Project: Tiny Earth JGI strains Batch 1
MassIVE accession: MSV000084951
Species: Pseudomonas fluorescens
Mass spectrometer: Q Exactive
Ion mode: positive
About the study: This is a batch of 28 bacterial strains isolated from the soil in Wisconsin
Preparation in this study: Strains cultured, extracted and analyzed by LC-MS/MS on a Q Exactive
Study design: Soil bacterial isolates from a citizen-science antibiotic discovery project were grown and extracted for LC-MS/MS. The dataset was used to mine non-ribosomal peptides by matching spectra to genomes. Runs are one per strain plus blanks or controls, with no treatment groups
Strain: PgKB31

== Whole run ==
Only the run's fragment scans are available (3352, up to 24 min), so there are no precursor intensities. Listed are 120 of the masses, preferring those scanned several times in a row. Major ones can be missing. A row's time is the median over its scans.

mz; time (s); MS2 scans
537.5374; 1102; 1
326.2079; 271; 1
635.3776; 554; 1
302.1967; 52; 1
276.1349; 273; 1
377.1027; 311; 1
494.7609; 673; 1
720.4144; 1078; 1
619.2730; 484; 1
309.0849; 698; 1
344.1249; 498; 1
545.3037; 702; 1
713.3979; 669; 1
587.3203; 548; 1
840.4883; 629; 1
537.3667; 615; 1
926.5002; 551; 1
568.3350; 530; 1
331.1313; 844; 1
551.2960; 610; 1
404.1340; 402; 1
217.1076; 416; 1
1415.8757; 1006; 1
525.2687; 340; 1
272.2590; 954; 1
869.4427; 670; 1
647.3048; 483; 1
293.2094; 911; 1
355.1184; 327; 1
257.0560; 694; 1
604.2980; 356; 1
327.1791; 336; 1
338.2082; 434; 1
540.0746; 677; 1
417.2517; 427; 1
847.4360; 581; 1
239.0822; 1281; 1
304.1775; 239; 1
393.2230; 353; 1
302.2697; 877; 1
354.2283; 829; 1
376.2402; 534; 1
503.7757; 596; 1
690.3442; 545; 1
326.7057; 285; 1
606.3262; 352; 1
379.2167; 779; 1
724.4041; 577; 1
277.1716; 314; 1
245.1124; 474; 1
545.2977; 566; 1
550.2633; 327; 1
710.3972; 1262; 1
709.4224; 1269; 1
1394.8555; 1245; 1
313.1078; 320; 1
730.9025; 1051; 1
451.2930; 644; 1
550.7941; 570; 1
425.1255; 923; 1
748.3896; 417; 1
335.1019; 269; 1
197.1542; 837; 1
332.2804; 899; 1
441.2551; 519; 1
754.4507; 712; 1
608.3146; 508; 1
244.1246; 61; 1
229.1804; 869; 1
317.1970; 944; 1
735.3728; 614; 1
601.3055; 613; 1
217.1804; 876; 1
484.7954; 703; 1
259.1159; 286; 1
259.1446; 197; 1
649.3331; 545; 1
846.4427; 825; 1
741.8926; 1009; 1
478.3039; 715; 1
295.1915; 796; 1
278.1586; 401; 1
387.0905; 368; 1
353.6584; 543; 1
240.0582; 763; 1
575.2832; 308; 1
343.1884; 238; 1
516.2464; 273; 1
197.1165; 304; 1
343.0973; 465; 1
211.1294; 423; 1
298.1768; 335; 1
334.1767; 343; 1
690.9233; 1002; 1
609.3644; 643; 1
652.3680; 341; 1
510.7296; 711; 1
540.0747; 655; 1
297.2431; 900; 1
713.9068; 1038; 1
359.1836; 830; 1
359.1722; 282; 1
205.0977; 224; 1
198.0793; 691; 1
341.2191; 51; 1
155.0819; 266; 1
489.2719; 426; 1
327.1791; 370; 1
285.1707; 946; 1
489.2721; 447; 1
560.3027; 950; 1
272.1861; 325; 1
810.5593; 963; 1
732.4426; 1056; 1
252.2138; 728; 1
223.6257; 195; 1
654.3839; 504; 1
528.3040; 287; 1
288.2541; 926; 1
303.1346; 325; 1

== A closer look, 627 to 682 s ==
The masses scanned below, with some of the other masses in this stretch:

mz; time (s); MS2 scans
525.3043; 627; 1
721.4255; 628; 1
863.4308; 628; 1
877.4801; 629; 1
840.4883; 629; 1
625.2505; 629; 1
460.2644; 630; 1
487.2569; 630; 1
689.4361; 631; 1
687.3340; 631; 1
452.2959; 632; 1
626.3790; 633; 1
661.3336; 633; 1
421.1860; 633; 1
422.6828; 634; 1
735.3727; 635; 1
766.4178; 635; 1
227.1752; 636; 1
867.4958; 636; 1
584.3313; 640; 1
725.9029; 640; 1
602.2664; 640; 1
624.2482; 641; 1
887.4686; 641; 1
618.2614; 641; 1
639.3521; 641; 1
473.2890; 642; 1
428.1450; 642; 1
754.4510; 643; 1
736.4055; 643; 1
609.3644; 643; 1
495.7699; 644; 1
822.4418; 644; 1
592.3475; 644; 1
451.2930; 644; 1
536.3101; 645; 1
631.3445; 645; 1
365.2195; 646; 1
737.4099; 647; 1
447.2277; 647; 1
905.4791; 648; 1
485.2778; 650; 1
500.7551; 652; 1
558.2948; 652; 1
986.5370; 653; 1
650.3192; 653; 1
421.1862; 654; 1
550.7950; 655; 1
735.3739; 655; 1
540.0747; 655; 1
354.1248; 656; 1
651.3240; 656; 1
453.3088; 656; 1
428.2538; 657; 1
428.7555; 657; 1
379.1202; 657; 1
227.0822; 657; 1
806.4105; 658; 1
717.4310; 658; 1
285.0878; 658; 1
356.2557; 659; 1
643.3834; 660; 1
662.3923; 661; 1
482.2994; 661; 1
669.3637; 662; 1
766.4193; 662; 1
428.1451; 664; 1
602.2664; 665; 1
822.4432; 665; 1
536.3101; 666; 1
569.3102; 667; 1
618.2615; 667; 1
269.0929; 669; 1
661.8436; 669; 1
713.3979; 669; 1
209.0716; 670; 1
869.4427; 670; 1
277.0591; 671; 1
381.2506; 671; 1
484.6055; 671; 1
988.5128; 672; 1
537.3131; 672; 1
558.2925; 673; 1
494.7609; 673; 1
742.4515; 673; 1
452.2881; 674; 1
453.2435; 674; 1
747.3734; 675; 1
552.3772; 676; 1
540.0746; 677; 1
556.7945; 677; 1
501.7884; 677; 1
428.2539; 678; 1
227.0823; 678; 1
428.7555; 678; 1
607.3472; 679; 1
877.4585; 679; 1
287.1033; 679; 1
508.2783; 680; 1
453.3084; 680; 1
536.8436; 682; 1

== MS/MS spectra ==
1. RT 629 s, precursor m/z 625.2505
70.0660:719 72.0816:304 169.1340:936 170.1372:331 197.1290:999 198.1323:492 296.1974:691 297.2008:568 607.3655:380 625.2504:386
Ion C29H39N5NaO7S+, likely [M+Na]+ of C29H39N5O7S; structure open. The selected precursor is its M+1 isotope peak. Estimated probability 0.75.

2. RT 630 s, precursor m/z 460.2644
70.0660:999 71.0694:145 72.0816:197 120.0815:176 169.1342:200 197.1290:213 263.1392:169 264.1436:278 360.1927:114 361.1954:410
Best ion formula, uncertain: C24H35N4O5+. The selected precursor is its M+1 isotope peak. Estimated probability 0.59.

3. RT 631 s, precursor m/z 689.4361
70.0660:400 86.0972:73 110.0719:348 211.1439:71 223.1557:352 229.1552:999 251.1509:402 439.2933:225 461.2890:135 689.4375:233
[M+H]+ of C34H56N8O7; a weak lead is CC(C)CC(NC(=O)C1CCCN1C(=O)C(CC(C)C)NC(=O)C1CCCN1C(=O)C(CC(C)C)NC(=O)C(N)Cc1cnc[nH]1)C(=O)O or something close to it. Estimated probability 0.51.
Annotated peaks:
  70.0660 = C4H8N+
  86.0972 = C5H12N+
  110.0719 = C5H8N3+
  229.1552 = C11H21N2O3+
  251.1509 = C12H19N4O2+
  461.2890 = C23H37N6O4+
  689.4375 = C34H57N8O7+ (precursor)
Chance of each structure for C34H56N8O7 [M+H]+:
  31% CC(C)CC(NC(=O)C1CCCN1C(=O)C(CC(C)C)NC(=O)C1CCCN1C(=O)C(CC(C)C)NC(=O)C(N)Cc1cnc[nH]1)C(=O)O
  4% CC(C)CC(N)C(=O)NC(Cc1cnc[nH]1)C(=O)NC(CC(C)C)C(=O)N1CCCC1C(=O)NC(CC(C)C)C(=O)N1CCCC1C(=O)O
  65% something else

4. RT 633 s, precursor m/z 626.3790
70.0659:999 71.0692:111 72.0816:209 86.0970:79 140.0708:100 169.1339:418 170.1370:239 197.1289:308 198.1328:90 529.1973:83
Small ions: 169.1339 C9H17N2O+, 140.0708 C7H10NO2+, 86.0970 C5H12N+.

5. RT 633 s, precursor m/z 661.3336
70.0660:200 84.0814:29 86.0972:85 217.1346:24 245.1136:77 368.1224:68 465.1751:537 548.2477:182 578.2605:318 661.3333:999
Best ion formula, uncertain: C33H46N6NaO7+. Estimated probability 0.61.
Annotated peaks:
  70.0660 = C4H8N+
  84.0814 = C5H10N+
  86.0972 = C5H12N+
  217.1346 = C13H17N2O+
  465.1751 = C22H26N4NaO6+
  578.2605 = C28H37N5NaO7+ (C5H9N lost)
  661.3333 = C33H46N6NaO7+ (precursor)

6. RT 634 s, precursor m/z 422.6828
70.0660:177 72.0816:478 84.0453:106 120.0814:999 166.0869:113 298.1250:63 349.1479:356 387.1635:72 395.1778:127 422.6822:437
Small ions: 166.0869 C9H12NO2+, 120.0814 C8H10N+. Often a marker: 120.0814 (phenylalanine immonium); isomers are possible.

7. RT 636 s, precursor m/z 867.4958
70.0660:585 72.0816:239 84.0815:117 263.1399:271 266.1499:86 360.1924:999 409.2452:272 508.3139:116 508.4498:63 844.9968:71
Small ions: 84.0815 C5H10N+.

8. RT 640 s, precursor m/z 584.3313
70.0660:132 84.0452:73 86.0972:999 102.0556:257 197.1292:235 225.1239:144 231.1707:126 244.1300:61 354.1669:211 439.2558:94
Ion C27H46N5O9+, likely [M+H]+ of C27H45N5O9; structure open. Estimated probability 0.85.
Annotated peaks:
  70.0660 = C4H8N+
  84.0452 = C4H6NO+
  86.0972 = C5H12N+
  102.0556 = C4H8NO2+
  197.1292 = C10H17N2O2+
  225.1239 = C11H17N2O3+
  231.1707 = C11H23N2O3+
  244.1300 = C10H18N3O4+
  354.1669 = C16H24N3O6+
  439.2558 = C21H35N4O6+
Chance of each structure for C27H45N5O9 [M+H]+:
  15% CCC(C)C(NC(=O)C1CCC(=O)N1)C(=O)NC(CCC(=O)O)C(=O)NC(C(=O)NC(C(=O)O)C(C)C)C(C)CC (in silico)
  85% something else

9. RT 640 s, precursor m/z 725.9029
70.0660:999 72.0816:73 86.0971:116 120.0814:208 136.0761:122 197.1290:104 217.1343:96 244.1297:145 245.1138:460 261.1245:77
Small ions: 136.0761 C8H10NO+, 120.0814 C8H10N+, 86.0971 C5H12N+. Often a marker: 120.0814 (phenylalanine immonium); isomers are possible.

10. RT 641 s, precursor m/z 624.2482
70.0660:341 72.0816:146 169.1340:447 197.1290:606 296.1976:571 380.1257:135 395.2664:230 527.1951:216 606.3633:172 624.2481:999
Ion C29H39N5NaO7S+, likely [M+Na]+ of C29H39N5O7S; structure open. A better scan would help confirm this. Estimated probability 0.87.
Annotated peaks:
  70.0660 = C4H8N+
  72.0816 = C4H10N+
  169.1340 = C9H17N2O+
  197.1290 = C10H17N2O2+
  296.1976 = C15H26N3O3+
  395.2664 = C20H35N4O4+
  527.1951 = C24H32N4NaO6S+ (C5H7NO lost)
  624.2481 = C29H39N5NaO7S+ (precursor)
Chance of each structure for C29H39N5O7S [M+Na]+:
  13% CSCCC(NC(=O)C1CCC(=O)N1)C(=O)N1CCCC1C(=O)NC(Cc1ccccc1)C(=O)N1CCCC1C(=O)O (in silico)
  87% something else

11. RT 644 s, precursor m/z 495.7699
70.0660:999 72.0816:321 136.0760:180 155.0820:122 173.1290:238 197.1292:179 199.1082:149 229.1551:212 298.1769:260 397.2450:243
Small ions: 173.1290 C8H17N2O2+, 155.0820 C7H11N2O2+, 136.0760 C8H10NO+. Often a marker: 136.0760 (tyrosine immonium); isomers are possible.

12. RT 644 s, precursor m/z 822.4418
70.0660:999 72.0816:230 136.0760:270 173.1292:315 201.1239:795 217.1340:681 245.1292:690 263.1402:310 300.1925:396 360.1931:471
Ion C42H60N7O10+, likely [M+H]+ of C42H59N7O10; structure open. Estimated probability 0.98. Class: Carboxylic acids and derivatives.
Annotated peaks:
  70.0660 = C4H8N+
  72.0816 = C4H10N+
  136.0760 = C8H10NO+
  173.1292 = C8H17N2O2+
  201.1239 = C9H17N2O3+
  217.1340 = C13H17N2O+
  245.1292 = C14H17N2O2+
  263.1402 = C14H19N2O3+
  300.1925 = C14H26N3O4+
  360.1931 = C19H26N3O4+
Chance of each structure for C42H59N7O10 [M+H]+:
  7% CC(C)CC(NC(=O)C(N)CO)C(=O)NC(C(=O)NC(Cc1ccc(O)cc1)C(=O)N1CCCC1C(=O)NC(Cc1ccccc1)C(=O)N1CCCC1C(=O)O)C(C)C (in silico)
  3% CCC(C)C(NC(=O)C(N)CO)C(=O)NC(C(=O)NC(Cc1ccc(O)cc1)C(=O)N1CCCC1C(=O)NC(Cc1ccccc1)C(=O)N1CCCC1C(=O)O)C(C)C (in silico)
  90% something else

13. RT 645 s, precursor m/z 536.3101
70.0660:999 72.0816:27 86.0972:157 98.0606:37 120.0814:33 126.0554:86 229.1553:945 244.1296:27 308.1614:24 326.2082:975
Ion C26H42N5O7+, likely [M+H]+ of C26H41N5O7; structure open. Estimated probability 0.99. Class: Polypeptides.
Annotated peaks:
  70.0660 = C4H8N+
  86.0972 = C5H12N+
  126.0554 = C6H8NO2+
  229.1553 = C11H21N2O3+
  326.2082 = C16H28N3O4+
Chance of each structure for C26H41N5O7 [M+H]+:
  8% CC(C)CC(NC(=O)C1CCCN1C(=O)C1CCCN1C(=O)C(NC(=O)C1CCC(=O)N1)C(C)C)C(=O)O (in silico)
  5% CCC(C)C(NC(=O)C1CCCN1C(=O)C1CCCN1C(=O)C(NC(=O)C1CCC(=O)N1)C(C)C)C(=O)O (in silico)
  87% something else

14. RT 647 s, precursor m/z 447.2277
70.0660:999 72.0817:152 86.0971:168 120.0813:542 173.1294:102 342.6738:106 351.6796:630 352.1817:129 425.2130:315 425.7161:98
Small ions: 173.1294 C8H17N2O2+, 120.0813 C8H10N+, 86.0971 C5H12N+. Often a marker: 120.0813 (phenylalanine immonium), 86.0971 (leucine or isoleucine immonium); isomers are possible.

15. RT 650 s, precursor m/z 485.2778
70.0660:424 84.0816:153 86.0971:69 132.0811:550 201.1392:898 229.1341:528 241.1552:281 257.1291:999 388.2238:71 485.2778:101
Ion C26H37N4O5+, likely [M+H]+ of C26H36N4O5; structure open. Estimated probability 0.92. Class: Carboxylic acids and derivatives.
Annotated peaks:
  70.0660 = C4H8N+
  84.0816 = C5H10N+
  86.0971 = C5H12N+
  132.0811 = C9H10N+
  201.1392 = C13H17N2+
  229.1341 = C14H17N2O+
  241.1552 = C12H21N2O3+
  257.1291 = C15H17N2O2+
  388.2238 = C21H30N3O4+ (C5H7NO lost)
  485.2778 = C26H37N4O5+ (precursor)

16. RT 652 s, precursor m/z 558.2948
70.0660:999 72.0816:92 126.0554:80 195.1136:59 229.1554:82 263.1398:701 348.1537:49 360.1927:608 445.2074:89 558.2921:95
Ion C28H40N5O7+, likely [M+H]+ of C28H39N5O7; structure open. Estimated probability 0.97.
Annotated peaks:
  70.0660 = C4H8N+
  72.0816 = C4H10N+
  126.0554 = C6H8NO2+
  195.1136 = C10H15N2O2+
  229.1554 = C11H21N2O3+
  263.1398 = C14H19N2O3+
  348.1537 = C12H22N5O7+
  360.1927 = C19H26N3O4+
  558.2921 = C28H40N5O7+ (precursor)

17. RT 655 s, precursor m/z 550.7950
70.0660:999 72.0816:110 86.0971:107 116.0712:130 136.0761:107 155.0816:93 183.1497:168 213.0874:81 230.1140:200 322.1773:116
Small ions: 155.0816 C7H11N2O2+, 136.0761 C8H10NO+, 116.0712 C5H10NO2+, 86.0971 C5H12N+.

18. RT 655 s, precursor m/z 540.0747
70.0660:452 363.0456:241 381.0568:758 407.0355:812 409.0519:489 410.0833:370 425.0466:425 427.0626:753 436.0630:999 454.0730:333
No confident match or formula.

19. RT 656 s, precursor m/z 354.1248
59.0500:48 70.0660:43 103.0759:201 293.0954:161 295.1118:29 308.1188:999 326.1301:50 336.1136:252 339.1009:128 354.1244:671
Best ion formula, uncertain: C22H16N3O2+. Estimated probability 0.80.
Annotated peaks:
  293.0954 = C20H11N3+•
  308.1188 = C21H14N3+ (CH2O2 lost)
  326.1301 = C21H16N3O+ (CO lost)
  336.1136 = C22H14N3O+ (H2O lost)
  339.1009 = C21H13N3O2+•
  354.1244 = C22H16N3O2+ (precursor)

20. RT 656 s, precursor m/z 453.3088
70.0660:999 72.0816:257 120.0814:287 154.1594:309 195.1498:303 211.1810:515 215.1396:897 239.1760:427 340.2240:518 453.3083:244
Ion C23H41N4O5+, likely [M+H]+ of C23H40N4O5; structure open. Estimated probability 0.92.
Annotated peaks:
  70.0660 = C4H8N+
  72.0816 = C4H10N+
  120.0814 = C8H10N+
  154.1594 = C10H20N+
  195.1498 = C11H19N2O+
  211.1810 = C12H23N2O+
  215.1396 = C10H19N2O3+
  239.1760 = C13H23N2O2+
  340.2240 = C17H30N3O4+
  453.3083 = C23H41N4O5+ (precursor)

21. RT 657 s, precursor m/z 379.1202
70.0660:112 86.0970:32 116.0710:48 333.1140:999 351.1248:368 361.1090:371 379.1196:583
Neutral losses: H2O to 361.1090, CO to 351.1248, CH2O2 to 333.1140. Ranked ion formulas (unconfirmed): C23H15N4O2+ 0.77. The first would be C23H14N4O2 as [M+H]+. Assuming C23H15N4O2+: assigned ions: 361.1090 C23H13N4O+, 351.1248 C22H15N4O+, 333.1140 C22H13N4+.

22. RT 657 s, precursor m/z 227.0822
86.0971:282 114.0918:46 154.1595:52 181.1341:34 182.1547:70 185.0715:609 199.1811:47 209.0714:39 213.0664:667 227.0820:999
Ion C13H11N2O2+, likely [M+H]+ of C13H10N2O2; structure open. Estimated probability 0.98.
Annotated peaks:
  185.0715 = C11H9N2O+ (C2H2O lost)
  209.0714 = C13H9N2O+ (H2O lost)
  213.0664 = C12H9N2O2+ (CH2 lost)
  227.0820 = C13H11N2O2+ (precursor)

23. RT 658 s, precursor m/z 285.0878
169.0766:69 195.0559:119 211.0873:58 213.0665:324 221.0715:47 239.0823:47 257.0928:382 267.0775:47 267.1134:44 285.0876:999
Ion C15H13N2O4+, likely [M+H]+ of C15H12N2O4; structure open. Estimated probability 0.98. Class: Harmala alkaloids.
Annotated peaks:
  169.0766 = C11H9N2+
  195.0559 = C12H7N2O+ (C3H6O3 lost)
  211.0873 = C13H11N2O+ (C2H2O3 lost)
  213.0665 = C12H9N2O2+ (C3H4O2 lost)
  221.0715 = C14H9N2O+ (CH2O2 + H2O lost)
  239.0823 = C14H11N2O2+ (CH2O2 lost)
  257.0928 = C14H13N2O3+ (CO lost)
  267.0775 = C15H11N2O3+ (H2O lost)
  285.0876 = C15H13N2O4+ (precursor)
Chance of each structure for C15H12N2O4 [M+H]+:
  12% O=C(O)c1cc2c([nH]c3ccccc32)c(C(=O)CCO)n1 (in silico)
  3% CC(O)C(=O)c1nc(C(=O)O)cc2c1[nH]c1ccccc12 (in silico)
  3% O=C(CC(O)C(=O)O)c1nccc2c1[nH]c1ccccc12 (in silico)
  82% something else

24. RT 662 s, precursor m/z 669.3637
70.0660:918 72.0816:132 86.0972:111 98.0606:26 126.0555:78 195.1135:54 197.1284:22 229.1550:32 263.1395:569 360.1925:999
Small ions: 126.0555 C6H8NO2+, 86.0972 C5H12N+.

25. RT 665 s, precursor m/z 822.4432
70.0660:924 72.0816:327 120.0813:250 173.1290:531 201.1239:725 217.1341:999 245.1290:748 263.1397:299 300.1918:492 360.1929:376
Ion C42H60N7O10+, likely [M+H]+ of C42H59N7O10; structure open. Estimated probability 0.98. Class: Carboxylic acids and derivatives.
Annotated peaks:
  70.0660 = C4H8N+
  72.0816 = C4H10N+
  120.0813 = C8H10N+
  173.1290 = C8H17N2O2+
  201.1239 = C9H17N2O3+
  217.1341 = C13H17N2O+
  245.1290 = C14H17N2O2+
  263.1397 = C14H19N2O3+
  300.1918 = C12H24N6O3+•
  360.1929 = C19H26N3O4+
Chance of each structure for C42H59N7O10 [M+H]+:
  7% CC(C)CC(NC(=O)C(N)CO)C(=O)NC(C(=O)NC(Cc1ccc(O)cc1)C(=O)N1CCCC1C(=O)NC(Cc1ccccc1)C(=O)N1CCCC1C(=O)O)C(C)C (in silico)
  3% CCC(C)C(NC(=O)C(N)CO)C(=O)NC(C(=O)NC(Cc1ccc(O)cc1)C(=O)N1CCCC1C(=O)NC(Cc1ccccc1)C(=O)N1CCCC1C(=O)O)C(C)C (in silico)
  90% something else

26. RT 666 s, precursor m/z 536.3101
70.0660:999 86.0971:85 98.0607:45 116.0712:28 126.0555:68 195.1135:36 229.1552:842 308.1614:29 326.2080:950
Ion C26H42N5O7+, likely [M+H]+ of C26H41N5O7; structure open. Estimated probability 1.00. Class: Polypeptides.
Annotated peaks:
  70.0660 = C4H8N+
  86.0971 = C5H12N+
  98.0607 = C5H8NO+
  126.0555 = C6H8NO2+
  229.1552 = C11H21N2O3+
  326.2080 = C16H28N3O4+
Chance of each structure for C26H41N5O7 [M+H]+:
  8% CC(C)CC(NC(=O)C1CCCN1C(=O)C1CCCN1C(=O)C(NC(=O)C1CCC(=O)N1)C(C)C)C(=O)O (in silico)
  5% CCC(C)C(NC(=O)C1CCCN1C(=O)C1CCCN1C(=O)C(NC(=O)C1CCC(=O)N1)C(C)C)C(=O)O (in silico)
  87% something else

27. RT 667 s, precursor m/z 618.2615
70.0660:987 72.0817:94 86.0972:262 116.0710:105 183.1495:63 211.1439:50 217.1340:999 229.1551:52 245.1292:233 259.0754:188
Ion C29H40N5O8S+, likely [M+H]+ of C29H39N5O8S; structure open. Estimated probability 0.90. Class: Polypeptides.
Annotated peaks:
  70.0660 = C4H8N+
  72.0817 = C4H10N+
  86.0972 = C5H12N+
  116.0710 = C5H10NO2+
  183.1495 = C10H19N2O+
  217.1340 = C13H17N2O+
  229.1551 = C11H21N2O3+
  245.1292 = C14H17N2O2+
Chance of each structure for C29H39N5O8S [M+H]+:
  15% CS(=O)CCC(NC(=O)C1CCC(=O)N1)C(=O)N1CCCC1C(=O)NC(Cc1ccccc1)C(=O)N1CCCC1C(=O)O (in silico)
  85% something else

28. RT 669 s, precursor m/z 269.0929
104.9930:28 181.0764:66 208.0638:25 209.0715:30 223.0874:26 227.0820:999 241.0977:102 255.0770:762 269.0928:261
Ion C15H13N2O3+, likely [M+H]+ of C15H12N2O3; structure open. Estimated probability 1.00. Class: Harmala alkaloids.
Annotated peaks:
  181.0764 = C12H9N2+ (C3H4O3 lost)
  227.0820 = C13H11N2O2+ (C2H2O lost)
  241.0977 = C14H13N2O2+ (CO lost)
  255.0770 = C14H11N2O3+ (CH2 lost)
  269.0928 = C15H13N2O3+ (precursor)
Chance of each structure for C15H12N2O3 [M+H]+:
  25% COC(=O)c1cc2c([nH]c3ccccc32)c(C(C)=O)n1
  5% COC(=O)c1cc2c([nH]c3ccccc32)c(C=CO)n1 (in silico)
  5% COC(=O)c1nc(C=O)c2[nH]c3ccccc3c2c1C
  65% something else

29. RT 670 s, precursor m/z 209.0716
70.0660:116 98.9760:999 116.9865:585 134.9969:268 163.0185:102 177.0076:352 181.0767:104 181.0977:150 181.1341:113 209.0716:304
Best ion formula, uncertain: C13H9N2O+. Another ion of the same compound would help confirm this. Much of the strong signal is not assigned to this ion.

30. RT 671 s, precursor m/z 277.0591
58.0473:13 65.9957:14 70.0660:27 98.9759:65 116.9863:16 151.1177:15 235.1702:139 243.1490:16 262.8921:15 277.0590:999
Composition C14H10N2NaO3+; not identified further. Another ion of the same compound would help confirm this.

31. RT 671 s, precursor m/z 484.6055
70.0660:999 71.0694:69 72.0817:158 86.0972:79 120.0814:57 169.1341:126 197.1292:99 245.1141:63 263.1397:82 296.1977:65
Small ions: 169.1341 C9H17N2O+, 120.0814 C8H10N+, 86.0972 C5H12N+.

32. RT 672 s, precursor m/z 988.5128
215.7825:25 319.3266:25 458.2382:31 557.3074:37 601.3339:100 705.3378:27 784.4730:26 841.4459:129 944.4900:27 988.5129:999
Best ion formula, uncertain: C48H71N9NaO12+. Another ion of the same compound would help confirm this. Estimated probability 0.73.
Annotated peaks:
  841.4459 = C39H62N8NaO11+
  988.5129 = C48H71N9NaO12+ (precursor)

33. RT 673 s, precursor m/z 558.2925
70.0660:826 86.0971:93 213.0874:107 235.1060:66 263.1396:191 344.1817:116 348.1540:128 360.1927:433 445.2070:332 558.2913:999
Ion C26H41N5NaO7+, likely [M+Na]+ of C26H41N5O7; structure open. Estimated probability 0.92.
Annotated peaks:
  70.0660 = C4H8N+
  86.0971 = C5H12N+
  213.0874 = C9H13N2O4+
  235.1060 = C10H16N2NaO3+
  263.1396 = C14H19N2O3+
  348.1540 = C15H23N3NaO5+
  360.1927 = C19H26N3O4+
  445.2070 = C20H30N4NaO6+
  558.2913 = C26H41N5NaO7+ (precursor)

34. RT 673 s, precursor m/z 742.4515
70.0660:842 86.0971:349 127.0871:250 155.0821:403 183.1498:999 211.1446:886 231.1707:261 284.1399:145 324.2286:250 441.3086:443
Ion C38H60N7O8+, likely [M+H]+ of C38H59N7O8; structure open. Estimated probability 0.96. Class: Polypeptides.
Annotated peaks:
  70.0660 = C4H8N+
  86.0971 = C5H12N+
  127.0871 = C6H11N2O+
  155.0821 = C7H11N2O2+
  183.1498 = C10H19N2O+
  211.1446 = C11H19N2O2+
  231.1707 = C11H23N2O3+
  284.1399 = C16H18N3O2+
  324.2286 = C17H30N3O3+
  441.3086 = C22H41N4O5+
Chance of each structure for C38H59N7O8 [M+H]+:
  48% CCC(C)C(NC(=O)C(NC(=O)C1CCCN1C(=O)C(Cc1ccccc1)NC(=O)C1CCCN1C(=O)CN)C(C)CC)C(=O)NC(C(=O)O)C(C)C
  12% CCC(C)C(NC(=O)C1CCCN1C(=O)C(Cc1ccccc1)NC(=O)C1CCCN1C(=O)CN)C(=O)NC(CC(C)C)C(=O)NC(C(=O)O)C(C)C
  40% something else

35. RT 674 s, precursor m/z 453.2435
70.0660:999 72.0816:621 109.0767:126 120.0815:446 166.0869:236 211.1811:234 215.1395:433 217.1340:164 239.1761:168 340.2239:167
Small ions: 166.0869 C9H12NO2+, 120.0815 C8H10N+, 109.0767 C6H9N2+. Often a marker: 120.0815 (phenylalanine immonium); isomers are possible.

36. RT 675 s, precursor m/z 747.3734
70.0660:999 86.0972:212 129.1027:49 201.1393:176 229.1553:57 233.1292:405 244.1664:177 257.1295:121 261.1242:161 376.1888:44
Ion C39H51N6O9+, likely [M+H]+ of C39H50N6O9; structure open. Estimated probability 0.92. Class: Polypeptides.
Annotated peaks:
  70.0660 = C4H8N+
  86.0972 = C5H12N+
  129.1027 = C6H13N2O+
  201.1393 = C13H17N2+
  229.1553 = C11H21N2O3+
  233.1292 = C13H17N2O2+
  244.1664 = C11H22N3O3+
  257.1295 = C15H17N2O2+
  261.1242 = C14H17N2O3+
  376.1888 = C19H26N3O5+
Chance of each structure for C39H50N6O9 [M+H]+:
  10% CC(C)CC(NC(=O)C(Cc1ccccc1)NC(=O)C1CCC(=O)N1)C(=O)N1CCCC1C(=O)NC(Cc1ccc(O)cc1)C(=O)N1CCCC1C(=O)O (in silico)
  90% something else

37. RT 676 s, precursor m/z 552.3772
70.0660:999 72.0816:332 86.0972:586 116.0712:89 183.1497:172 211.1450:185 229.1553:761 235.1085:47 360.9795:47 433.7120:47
Best ion formula, uncertain: C28H50N5O6+. Estimated probability 0.50.
Annotated peaks:
  70.0660 = C4H8N+
  72.0816 = C4H10N+
  86.0972 = C5H12N+
  116.0712 = C5H10NO2+
  183.1497 = C10H19N2O+
  211.1450 = C11H19N2O2+
  229.1553 = C11H21N2O3+
  235.1085 = C12H15N2O3+

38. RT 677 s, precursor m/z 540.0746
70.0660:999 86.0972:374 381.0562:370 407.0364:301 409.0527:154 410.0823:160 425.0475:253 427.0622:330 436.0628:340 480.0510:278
Small ions: 86.0972 C5H12N+. Often a marker: 86.0972 (leucine or isoleucine immonium); isomers are possible.

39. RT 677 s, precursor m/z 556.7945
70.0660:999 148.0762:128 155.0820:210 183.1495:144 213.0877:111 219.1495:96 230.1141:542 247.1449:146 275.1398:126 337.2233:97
Small ions: 155.0820 C7H11N2O2+.

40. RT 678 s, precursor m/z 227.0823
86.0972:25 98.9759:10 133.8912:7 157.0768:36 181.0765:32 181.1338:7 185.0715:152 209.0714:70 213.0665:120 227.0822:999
Composition C13H11N2O2+; not identified further. Estimated probability 1.00.
Annotated peaks:
  157.0768 = C10H9N2+ (C3H2O2 lost)
  181.0765 = C12H9N2+ (CH2O2 lost)
  185.0715 = C11H9N2O+ (C2H2O lost)
  209.0714 = C13H9N2O+ (H2O lost)
  213.0665 = C12H9N2O2+ (CH2 lost)
  227.0822 = C13H11N2O2+ (precursor)

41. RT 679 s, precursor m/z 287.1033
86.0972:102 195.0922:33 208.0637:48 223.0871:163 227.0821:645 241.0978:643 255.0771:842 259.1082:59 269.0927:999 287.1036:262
Ion C15H15N2O4+, likely [M+H]+ of C15H14N2O4; structure open. Estimated probability 0.97.
Annotated peaks:
  223.0871 = C14H11N2O+ (CH2O2 + H2O lost)
  227.0821 = C13H11N2O2+ (C2H4O2 lost)
  241.0978 = C14H13N2O2+ (CH2O2 lost)
  255.0771 = C14H11N2O3+ (CH4O lost)
  259.1082 = C14H15N2O3+ (CO lost)
  269.0927 = C15H13N2O3+ (H2O lost)
  287.1036 = C15H15N2O4+ (precursor)
Chance of each structure for C15H14N2O4 [M+H]+:
  11% COC(O)=c1cc2c(c(C(O)CO)n1)=Nc1ccccc1-2
  89% something else

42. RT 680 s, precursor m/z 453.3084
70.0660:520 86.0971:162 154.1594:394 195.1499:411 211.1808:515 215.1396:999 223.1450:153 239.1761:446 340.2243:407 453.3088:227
Ion C23H41N4O5+, likely [M+H]+ of C23H40N4O5; structure open. Estimated probability 0.93.
Annotated peaks:
  70.0660 = C4H8N+
  86.0971 = C5H12N+
  154.1594 = C10H20N+
  195.1499 = C11H19N2O+
  211.1808 = C12H23N2O+
  215.1396 = C10H19N2O3+
  223.1450 = C12H19N2O2+
  239.1761 = C13H23N2O2+
  340.2243 = C17H30N3O4+
  453.3088 = C23H41N4O5+ (precursor)

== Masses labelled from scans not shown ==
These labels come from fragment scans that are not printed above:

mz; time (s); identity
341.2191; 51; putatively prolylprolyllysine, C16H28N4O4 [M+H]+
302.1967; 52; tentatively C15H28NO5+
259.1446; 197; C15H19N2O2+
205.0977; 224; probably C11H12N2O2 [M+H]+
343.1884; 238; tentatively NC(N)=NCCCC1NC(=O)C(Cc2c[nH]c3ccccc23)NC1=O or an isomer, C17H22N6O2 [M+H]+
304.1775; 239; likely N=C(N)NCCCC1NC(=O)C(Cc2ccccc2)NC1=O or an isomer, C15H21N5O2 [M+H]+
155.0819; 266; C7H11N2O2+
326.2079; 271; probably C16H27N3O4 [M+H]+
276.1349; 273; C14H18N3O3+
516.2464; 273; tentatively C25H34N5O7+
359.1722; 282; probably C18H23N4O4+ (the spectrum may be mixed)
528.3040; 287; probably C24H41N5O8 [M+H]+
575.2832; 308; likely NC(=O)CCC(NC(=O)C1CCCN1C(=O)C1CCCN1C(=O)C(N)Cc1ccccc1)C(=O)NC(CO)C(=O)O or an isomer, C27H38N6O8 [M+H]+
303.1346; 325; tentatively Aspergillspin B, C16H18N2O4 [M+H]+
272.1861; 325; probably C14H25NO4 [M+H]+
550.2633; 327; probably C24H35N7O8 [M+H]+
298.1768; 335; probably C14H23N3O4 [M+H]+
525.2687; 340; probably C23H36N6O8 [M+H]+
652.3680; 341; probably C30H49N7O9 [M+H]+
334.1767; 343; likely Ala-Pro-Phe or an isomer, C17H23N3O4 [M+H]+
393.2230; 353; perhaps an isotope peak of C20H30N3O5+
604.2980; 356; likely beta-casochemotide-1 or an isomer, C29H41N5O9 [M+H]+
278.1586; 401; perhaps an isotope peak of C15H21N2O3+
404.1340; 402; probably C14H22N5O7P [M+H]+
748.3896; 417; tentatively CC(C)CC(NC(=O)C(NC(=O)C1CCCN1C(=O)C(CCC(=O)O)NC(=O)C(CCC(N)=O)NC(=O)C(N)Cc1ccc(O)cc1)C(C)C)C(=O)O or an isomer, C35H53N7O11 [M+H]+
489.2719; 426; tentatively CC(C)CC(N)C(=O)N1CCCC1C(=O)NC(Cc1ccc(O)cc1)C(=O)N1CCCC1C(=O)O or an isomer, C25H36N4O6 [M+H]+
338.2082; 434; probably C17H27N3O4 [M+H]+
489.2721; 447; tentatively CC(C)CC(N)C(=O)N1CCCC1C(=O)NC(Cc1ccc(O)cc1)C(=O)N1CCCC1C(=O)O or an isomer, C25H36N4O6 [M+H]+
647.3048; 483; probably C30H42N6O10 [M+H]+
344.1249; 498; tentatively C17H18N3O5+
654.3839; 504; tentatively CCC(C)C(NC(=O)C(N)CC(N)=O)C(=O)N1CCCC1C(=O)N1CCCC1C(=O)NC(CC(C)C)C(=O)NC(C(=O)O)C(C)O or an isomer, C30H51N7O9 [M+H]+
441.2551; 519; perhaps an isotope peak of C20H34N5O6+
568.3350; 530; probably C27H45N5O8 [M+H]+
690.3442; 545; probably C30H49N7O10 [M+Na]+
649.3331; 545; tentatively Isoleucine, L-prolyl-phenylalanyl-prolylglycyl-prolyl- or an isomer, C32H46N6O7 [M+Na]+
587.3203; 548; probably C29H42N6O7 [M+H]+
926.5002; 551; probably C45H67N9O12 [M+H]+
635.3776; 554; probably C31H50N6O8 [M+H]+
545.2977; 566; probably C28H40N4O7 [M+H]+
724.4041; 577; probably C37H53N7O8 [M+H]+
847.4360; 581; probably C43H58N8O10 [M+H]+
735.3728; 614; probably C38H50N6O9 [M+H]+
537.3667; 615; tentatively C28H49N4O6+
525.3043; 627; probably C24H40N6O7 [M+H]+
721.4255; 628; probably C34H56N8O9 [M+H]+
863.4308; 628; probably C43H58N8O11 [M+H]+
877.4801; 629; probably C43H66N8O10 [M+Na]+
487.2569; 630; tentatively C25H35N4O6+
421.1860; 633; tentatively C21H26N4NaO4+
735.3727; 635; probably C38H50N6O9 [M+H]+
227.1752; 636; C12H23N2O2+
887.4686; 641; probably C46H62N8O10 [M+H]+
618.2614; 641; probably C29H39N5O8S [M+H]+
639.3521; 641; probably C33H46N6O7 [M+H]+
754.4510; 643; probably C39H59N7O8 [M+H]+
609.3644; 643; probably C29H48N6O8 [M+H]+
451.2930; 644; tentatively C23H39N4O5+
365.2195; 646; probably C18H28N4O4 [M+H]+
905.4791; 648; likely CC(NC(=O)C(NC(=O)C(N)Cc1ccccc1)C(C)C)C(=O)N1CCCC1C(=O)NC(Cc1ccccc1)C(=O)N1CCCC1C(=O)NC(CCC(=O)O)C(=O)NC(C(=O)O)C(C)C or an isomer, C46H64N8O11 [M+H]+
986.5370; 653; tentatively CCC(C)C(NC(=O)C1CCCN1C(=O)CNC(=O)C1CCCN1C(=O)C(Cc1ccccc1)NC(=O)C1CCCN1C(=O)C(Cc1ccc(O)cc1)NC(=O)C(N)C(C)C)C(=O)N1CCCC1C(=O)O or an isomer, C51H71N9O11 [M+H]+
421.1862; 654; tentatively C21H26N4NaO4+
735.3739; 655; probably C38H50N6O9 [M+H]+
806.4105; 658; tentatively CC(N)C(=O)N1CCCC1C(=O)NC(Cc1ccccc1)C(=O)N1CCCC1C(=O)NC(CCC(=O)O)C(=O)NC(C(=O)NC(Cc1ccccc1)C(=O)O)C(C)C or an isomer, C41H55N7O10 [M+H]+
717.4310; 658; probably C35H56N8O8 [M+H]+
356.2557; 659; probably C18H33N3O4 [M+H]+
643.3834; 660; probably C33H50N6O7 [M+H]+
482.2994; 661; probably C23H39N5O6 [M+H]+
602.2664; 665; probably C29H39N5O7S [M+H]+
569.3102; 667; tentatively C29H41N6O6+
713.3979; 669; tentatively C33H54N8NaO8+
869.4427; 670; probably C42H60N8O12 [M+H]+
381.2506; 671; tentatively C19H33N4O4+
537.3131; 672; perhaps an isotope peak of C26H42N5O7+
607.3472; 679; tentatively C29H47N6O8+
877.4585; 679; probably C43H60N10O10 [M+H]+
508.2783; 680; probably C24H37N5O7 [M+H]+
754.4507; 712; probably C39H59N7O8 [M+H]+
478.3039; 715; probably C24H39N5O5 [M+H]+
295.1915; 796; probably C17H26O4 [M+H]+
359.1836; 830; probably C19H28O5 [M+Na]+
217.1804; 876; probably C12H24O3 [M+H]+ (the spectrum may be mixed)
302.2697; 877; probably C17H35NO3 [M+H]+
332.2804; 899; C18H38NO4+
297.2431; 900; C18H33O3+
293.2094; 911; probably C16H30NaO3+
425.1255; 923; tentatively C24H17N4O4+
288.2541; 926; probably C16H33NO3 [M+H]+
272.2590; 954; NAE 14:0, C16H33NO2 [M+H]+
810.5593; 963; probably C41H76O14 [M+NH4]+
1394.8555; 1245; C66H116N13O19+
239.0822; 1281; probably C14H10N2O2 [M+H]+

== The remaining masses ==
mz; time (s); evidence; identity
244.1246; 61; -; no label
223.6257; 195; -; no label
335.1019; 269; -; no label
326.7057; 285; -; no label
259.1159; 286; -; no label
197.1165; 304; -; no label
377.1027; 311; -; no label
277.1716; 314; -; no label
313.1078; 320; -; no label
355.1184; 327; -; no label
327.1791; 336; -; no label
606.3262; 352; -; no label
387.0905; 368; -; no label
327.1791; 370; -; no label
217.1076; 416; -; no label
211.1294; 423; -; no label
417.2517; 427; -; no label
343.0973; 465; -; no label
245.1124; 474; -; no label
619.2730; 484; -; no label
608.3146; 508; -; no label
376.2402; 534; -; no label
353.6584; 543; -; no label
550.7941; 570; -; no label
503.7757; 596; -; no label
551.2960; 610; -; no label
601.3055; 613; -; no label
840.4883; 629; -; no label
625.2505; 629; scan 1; perhaps an isotope peak of C29H39N5NaO7S+
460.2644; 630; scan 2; perhaps an isotope peak of C24H35N4O5+
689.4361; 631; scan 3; tentatively CC(C)CC(NC(=O)C1CCCN1C(=O)C(CC(C)C)NC(=O)C1CCCN1C(=O)C(CC(C)C)NC(=O)C(N)Cc1cnc[nH]1)C(=O)O or an isomer, C34H56N8O7 [M+H]+
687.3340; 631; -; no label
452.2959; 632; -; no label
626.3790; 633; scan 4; no label
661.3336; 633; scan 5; tentatively C33H46N6NaO7+
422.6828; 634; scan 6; no label
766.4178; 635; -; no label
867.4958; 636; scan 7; no label
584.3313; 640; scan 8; probably C27H45N5O9 [M+H]+
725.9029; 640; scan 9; no label
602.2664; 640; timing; probably [M+H]+ of the molecule that gives 624.2482 (C29H39N5O7S)
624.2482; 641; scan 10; probably C29H39N5O7S [M+Na]+
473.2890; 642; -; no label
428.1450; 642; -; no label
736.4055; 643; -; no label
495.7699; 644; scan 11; no label
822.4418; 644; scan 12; probably C42H59N7O10 [M+H]+
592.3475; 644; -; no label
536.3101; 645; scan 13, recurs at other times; probably C26H41N5O7 [M+H]+ (perhaps background, or a peak's tail)
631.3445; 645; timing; probably [M+Na]+ of the molecule that gives 609.3644 (C29H48N6O8)
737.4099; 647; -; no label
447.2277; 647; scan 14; no label
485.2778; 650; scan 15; probably C26H36N4O5 [M+H]+
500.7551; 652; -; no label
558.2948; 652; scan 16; probably C28H39N5O7 [M+H]+
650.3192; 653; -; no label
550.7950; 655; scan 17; no label
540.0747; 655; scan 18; no label
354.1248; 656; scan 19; tentatively C22H16N3O2+
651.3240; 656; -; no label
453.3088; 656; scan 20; probably C23H40N4O5 [M+H]+
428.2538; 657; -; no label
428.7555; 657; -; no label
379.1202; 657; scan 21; no label
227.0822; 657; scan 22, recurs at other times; probably C13H10N2O2 [M+H]+ (perhaps background, or a peak's tail)
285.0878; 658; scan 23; probably C15H12N2O4 [M+H]+
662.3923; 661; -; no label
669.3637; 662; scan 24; no label
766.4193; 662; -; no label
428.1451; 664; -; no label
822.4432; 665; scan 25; probably C42H59N7O10 [M+H]+
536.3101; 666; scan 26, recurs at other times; probably C26H41N5O7 [M+H]+ (perhaps background, or a peak's tail)
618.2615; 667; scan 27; probably C29H39N5O8S [M+H]+
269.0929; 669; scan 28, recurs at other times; probably C15H12N2O3 [M+H]+ (perhaps background, or a peak's tail)
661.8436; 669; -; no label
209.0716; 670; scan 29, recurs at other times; tentatively C13H9N2O+ (the spectrum may be mixed) (perhaps background, or a peak's tail)
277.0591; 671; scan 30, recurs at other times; probably C14H10N2NaO3+ (perhaps background, or a peak's tail)
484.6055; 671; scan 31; no label
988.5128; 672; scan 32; tentatively C48H71N9NaO12+
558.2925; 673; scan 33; probably C26H41N5O7 [M+Na]+
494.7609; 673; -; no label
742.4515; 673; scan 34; probably C38H59N7O8 [M+H]+
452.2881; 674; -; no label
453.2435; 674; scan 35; no label
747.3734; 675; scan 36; probably C39H50N6O9 [M+H]+
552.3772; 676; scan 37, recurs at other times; tentatively C28H50N5O6+ (perhaps background, or a peak's tail)
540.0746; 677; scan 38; no label
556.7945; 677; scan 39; no label
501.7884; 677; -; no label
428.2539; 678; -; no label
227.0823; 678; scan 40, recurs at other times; C13H11N2O2+ (perhaps background, or a peak's tail)
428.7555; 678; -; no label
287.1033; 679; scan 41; probably C15H14N2O4 [M+H]+
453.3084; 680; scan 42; probably C23H40N4O5 [M+H]+
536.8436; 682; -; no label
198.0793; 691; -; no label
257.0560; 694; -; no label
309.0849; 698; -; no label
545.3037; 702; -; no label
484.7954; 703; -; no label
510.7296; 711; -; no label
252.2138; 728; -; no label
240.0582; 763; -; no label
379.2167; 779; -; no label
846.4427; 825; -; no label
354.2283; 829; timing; probably [M+NH4]+ of the molecule that gives 359.1836 (C19H28O5)
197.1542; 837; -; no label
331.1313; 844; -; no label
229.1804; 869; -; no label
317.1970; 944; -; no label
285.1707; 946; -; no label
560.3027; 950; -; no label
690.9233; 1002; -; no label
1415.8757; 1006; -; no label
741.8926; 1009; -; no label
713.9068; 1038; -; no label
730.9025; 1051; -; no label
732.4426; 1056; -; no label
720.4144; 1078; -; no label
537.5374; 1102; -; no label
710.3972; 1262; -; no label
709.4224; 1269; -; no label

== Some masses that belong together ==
- At 641 s, 2 masses probably come from one molecule, C29H39N5O7S: 624.2482 [M+Na]+ and 602.2664 [M+H]+.
- At 643 s, 2 masses probably come from one molecule, C29H48N6O8: 609.3644 [M+H]+ and 631.3445 [M+Na]+.
- At 830 s, 2 masses probably come from one molecule, C19H28O5: 359.1836 [M+Na]+ and 354.2283 [M+NH4]+.